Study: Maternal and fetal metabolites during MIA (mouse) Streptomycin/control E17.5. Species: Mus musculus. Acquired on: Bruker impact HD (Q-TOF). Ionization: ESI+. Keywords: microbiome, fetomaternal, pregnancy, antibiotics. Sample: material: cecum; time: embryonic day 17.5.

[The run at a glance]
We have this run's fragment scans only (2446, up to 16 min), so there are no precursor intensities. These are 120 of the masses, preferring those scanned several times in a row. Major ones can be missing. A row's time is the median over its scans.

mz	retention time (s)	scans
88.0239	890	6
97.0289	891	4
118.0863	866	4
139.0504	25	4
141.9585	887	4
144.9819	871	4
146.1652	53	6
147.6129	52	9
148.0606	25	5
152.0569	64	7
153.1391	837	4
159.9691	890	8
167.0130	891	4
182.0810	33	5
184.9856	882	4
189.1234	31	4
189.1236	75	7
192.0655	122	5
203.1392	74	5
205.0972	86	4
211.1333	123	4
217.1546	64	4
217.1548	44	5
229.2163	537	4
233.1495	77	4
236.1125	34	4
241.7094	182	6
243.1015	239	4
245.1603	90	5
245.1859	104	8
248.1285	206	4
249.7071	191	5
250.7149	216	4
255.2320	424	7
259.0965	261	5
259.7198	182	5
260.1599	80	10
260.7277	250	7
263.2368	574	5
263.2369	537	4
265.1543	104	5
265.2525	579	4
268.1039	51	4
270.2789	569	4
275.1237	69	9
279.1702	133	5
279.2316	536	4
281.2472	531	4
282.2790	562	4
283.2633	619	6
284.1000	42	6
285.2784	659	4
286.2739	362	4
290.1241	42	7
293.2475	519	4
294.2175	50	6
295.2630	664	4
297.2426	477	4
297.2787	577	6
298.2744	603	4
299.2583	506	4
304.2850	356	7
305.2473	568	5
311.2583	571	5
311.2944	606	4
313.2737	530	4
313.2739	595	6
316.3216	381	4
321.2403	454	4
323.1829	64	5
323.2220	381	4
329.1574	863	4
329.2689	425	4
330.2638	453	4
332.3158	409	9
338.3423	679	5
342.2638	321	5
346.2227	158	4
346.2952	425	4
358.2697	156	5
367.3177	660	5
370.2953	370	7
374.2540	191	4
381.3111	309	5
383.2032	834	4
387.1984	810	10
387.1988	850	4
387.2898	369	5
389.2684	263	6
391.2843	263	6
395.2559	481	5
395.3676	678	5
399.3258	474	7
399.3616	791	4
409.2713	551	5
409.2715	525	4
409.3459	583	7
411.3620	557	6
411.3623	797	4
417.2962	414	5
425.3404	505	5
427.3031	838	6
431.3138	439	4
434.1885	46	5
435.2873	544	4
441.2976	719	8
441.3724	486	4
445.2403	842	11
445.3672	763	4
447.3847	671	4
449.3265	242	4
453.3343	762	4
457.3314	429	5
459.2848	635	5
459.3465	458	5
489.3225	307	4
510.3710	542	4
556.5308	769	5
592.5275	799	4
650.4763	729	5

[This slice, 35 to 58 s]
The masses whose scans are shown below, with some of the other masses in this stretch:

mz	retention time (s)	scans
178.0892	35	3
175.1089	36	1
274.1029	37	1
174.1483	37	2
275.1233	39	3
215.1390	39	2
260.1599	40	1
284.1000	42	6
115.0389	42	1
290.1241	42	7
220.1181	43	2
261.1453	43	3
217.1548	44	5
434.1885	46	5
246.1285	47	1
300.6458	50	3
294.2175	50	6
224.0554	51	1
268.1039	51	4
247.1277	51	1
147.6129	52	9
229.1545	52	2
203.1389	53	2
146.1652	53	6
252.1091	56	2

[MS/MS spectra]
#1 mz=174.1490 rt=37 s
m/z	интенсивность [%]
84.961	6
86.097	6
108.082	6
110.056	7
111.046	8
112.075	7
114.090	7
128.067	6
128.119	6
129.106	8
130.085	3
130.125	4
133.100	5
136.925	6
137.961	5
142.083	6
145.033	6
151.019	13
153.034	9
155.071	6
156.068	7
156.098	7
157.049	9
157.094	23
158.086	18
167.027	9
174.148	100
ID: Ion formula probably C9H20NO2+.

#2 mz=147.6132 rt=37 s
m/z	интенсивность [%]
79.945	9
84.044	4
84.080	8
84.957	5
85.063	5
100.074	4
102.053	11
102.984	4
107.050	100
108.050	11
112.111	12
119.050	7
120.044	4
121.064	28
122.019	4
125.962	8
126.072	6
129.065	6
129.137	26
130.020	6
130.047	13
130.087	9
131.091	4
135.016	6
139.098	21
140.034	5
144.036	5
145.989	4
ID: No annotation.

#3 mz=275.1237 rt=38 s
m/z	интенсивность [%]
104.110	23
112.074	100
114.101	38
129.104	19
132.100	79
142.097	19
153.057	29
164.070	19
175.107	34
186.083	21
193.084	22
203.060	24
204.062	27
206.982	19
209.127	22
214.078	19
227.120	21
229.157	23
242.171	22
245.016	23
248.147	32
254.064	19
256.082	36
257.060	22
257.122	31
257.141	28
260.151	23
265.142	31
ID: Mass differences fit CH4S to 227.120. By mass alone: 142.097 C6H12N3O+.

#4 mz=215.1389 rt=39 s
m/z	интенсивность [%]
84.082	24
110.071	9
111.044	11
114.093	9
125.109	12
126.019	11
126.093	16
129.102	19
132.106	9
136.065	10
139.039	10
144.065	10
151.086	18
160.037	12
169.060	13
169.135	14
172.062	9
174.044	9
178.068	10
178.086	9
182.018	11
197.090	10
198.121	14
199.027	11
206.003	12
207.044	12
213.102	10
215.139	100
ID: Ion formula probably C10H19N2O3+. This spectrum alone may not be enough to confirm it.

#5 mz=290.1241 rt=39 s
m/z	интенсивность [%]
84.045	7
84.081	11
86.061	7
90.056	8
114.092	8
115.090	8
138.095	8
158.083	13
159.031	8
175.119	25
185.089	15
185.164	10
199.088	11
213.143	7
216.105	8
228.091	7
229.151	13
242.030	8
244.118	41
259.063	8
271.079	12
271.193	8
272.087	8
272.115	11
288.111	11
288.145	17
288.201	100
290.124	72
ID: Mass differences fit H2O to 272.115, CH2O2 to 244.118, C5H8O4 to 158.083. By mass alone: 84.081 C5H10N+.

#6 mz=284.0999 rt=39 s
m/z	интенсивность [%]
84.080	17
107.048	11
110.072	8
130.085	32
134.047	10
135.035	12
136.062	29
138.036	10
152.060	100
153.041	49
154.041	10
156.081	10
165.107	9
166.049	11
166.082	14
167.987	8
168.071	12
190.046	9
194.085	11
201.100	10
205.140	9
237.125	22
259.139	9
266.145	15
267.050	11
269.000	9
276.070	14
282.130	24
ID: Ion formula probably C10H14N5O5+. This scan alone may not settle the call.

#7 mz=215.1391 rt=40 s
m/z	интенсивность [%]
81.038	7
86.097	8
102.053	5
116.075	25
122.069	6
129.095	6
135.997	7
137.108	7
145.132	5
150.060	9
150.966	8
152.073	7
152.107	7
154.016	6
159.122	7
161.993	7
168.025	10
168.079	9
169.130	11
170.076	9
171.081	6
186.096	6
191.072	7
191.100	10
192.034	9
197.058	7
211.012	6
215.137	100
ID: Mass differences fit C5H7NO3 to 86.097. By mass alone: 152.107 C9H14NO+, 86.097 C5H12N+.

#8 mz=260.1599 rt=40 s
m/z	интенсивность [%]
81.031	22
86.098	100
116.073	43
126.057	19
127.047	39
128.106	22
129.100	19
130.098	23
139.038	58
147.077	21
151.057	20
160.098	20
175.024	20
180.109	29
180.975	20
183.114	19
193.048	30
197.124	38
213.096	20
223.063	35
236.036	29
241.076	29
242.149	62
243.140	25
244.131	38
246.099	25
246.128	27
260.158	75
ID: Mass differences fit H2O to 242.149. By mass alone: 147.077 C5H11N2O3+, 130.098 C5H12N3O+.

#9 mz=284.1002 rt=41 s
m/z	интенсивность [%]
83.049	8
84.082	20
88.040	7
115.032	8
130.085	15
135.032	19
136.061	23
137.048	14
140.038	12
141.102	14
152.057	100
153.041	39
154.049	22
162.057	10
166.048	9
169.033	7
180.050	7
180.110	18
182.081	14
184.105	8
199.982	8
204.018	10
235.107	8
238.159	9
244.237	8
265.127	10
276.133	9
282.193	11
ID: The ion is C10H14N5O5+. This scan alone may not settle the call.
Possible structures for C10H13N5O5 [M+H]+ (probability): Guanosine, Nc1nc2c(ncn2C2OC(CO)C(O)C2O)c(=O)[nH]1 (0.24); Crotonoside, Nc1nc(O)nc2c1ncn2C1OC(CO)C(O)C1O (0.07); 7-beta-Ribofuranosylguanine, Nc1nc2ncn(C3OC(CO)C(O)C3O)c2c(=O)[nH]1 (0.03); not listed (0.66)
Assigned peaks: 83.049 C5H7O+; 84.082 C5H10N+; 88.040 C3H6NO2+ loss of C7H8N4O3; 135.032 C7H5NO2+•; 136.061 C4H10NO4+ loss of C6H4N4O; 137.048 C7H7NO2+•; 141.102 C7H13N2O+ loss of C3HN3O4; 152.057 C5H6N5O+ loss of C5H8O4; 153.041 C5H5N4O2+ loss of C5H9NO3; 154.049 C5H6N4O2+•

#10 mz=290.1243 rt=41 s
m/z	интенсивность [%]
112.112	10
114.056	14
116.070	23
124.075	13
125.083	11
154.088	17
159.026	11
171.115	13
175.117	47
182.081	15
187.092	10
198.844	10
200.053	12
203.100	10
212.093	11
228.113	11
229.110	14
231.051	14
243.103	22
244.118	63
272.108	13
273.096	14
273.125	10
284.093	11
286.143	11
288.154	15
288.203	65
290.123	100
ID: Mass differences fit C3H9N to 231.051. By mass alone: 116.070 C5H10NO2+, 112.112 C7H14N+.

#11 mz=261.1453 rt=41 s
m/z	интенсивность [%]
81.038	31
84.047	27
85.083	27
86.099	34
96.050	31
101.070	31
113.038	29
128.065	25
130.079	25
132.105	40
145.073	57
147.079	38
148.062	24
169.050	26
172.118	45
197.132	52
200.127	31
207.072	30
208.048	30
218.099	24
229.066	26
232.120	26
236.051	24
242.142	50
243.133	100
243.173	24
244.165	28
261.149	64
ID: By mass alone: 148.062 C6H6N5+.

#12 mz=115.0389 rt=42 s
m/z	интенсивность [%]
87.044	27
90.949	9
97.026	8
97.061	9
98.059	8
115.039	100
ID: Ion C5H7O3+, likely [M+H]+ of C5H6O3; structure open.

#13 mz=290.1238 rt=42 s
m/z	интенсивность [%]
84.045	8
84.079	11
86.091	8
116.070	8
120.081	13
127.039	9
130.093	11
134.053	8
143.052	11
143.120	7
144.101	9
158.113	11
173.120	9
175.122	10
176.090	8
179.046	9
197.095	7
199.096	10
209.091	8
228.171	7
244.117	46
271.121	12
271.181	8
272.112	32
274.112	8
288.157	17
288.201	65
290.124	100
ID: Mass differences fit CH2O2 to 244.117. By mass alone: 127.039 C6H7O3+, 120.081 C8H10N+, 116.070 C5H10NO2+.

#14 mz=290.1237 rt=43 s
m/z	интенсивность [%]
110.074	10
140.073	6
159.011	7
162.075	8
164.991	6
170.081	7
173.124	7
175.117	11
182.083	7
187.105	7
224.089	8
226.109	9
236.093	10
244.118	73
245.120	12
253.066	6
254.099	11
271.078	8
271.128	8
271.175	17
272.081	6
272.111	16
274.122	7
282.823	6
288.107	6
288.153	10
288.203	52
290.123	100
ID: Mass differences fit CH2O2 to 244.118, 3 H2O to 236.093. By mass alone: 170.081 C8H12NO3+.

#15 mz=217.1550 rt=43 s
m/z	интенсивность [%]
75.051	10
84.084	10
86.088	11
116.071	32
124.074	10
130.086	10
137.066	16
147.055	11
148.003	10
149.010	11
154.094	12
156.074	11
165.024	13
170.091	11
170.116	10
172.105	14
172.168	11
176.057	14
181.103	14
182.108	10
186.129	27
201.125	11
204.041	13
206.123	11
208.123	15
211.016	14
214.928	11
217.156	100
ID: By mass alone: 116.071 C5H10NO2+.

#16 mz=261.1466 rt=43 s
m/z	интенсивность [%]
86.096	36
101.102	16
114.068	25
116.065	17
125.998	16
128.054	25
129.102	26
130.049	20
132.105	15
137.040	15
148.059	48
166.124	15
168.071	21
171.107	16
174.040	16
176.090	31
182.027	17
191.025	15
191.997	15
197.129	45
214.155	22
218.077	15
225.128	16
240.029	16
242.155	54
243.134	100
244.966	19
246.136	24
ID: Mass differences fit C5H7NO3 to 132.105. By mass alone: 129.102 C6H13N2O+, 86.096 C5H12N+.

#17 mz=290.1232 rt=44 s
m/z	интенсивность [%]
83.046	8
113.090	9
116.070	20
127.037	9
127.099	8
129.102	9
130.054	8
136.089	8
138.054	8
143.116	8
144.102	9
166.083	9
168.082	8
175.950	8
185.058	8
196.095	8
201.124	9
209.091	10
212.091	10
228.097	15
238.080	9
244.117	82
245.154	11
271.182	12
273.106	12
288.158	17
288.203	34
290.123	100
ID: Mass differences fit CH2O2 to 244.117. By mass alone: 129.102 C6H13N2O+.

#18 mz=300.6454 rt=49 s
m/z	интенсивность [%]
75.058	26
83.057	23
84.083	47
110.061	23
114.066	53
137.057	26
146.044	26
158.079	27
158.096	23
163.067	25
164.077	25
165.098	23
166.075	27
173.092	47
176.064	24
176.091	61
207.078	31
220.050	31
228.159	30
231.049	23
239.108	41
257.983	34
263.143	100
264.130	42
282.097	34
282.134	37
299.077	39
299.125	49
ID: Not annotated.

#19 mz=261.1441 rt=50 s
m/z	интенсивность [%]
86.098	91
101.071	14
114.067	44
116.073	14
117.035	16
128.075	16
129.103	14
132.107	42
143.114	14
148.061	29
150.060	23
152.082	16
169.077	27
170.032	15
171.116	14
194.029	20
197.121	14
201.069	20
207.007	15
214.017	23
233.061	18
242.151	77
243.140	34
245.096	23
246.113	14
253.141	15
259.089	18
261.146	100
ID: Mass differences fit C5H8O4 to 129.103. By mass alone: 101.071 C4H9N2O+.

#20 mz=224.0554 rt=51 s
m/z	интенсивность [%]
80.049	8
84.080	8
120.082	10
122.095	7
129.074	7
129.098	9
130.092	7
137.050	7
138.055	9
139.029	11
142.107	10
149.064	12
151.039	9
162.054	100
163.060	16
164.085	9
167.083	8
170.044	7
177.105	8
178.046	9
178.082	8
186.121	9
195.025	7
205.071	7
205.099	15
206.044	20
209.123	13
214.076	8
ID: Ion formula probably C10H10NO5+. This spectrum alone may not be enough to confirm it.

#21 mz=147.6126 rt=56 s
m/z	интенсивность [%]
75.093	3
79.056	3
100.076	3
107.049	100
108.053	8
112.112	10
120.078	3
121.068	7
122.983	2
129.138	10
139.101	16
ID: No confident match or formula.

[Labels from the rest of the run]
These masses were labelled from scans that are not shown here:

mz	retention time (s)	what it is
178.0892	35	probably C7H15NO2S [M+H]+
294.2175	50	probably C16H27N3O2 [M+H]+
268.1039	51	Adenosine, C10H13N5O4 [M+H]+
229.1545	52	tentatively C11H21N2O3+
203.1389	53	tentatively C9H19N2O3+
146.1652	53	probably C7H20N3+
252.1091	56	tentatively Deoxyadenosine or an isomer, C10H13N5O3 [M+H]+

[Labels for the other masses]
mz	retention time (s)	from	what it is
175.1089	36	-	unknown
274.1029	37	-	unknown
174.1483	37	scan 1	tentatively C9H20NO2+
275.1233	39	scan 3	unknown
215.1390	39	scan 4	tentatively C10H19N2O3+
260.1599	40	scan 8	unknown
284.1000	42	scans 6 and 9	tentatively C10H14N5O5+
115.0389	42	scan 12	probably C5H6O3 [M+H]+
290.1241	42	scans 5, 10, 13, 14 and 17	unknown
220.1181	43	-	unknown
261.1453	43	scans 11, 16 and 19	unknown
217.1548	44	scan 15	unknown
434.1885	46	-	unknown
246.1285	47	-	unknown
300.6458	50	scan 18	unknown
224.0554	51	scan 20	tentatively C10H10NO5+
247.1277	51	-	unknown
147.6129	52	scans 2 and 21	unknown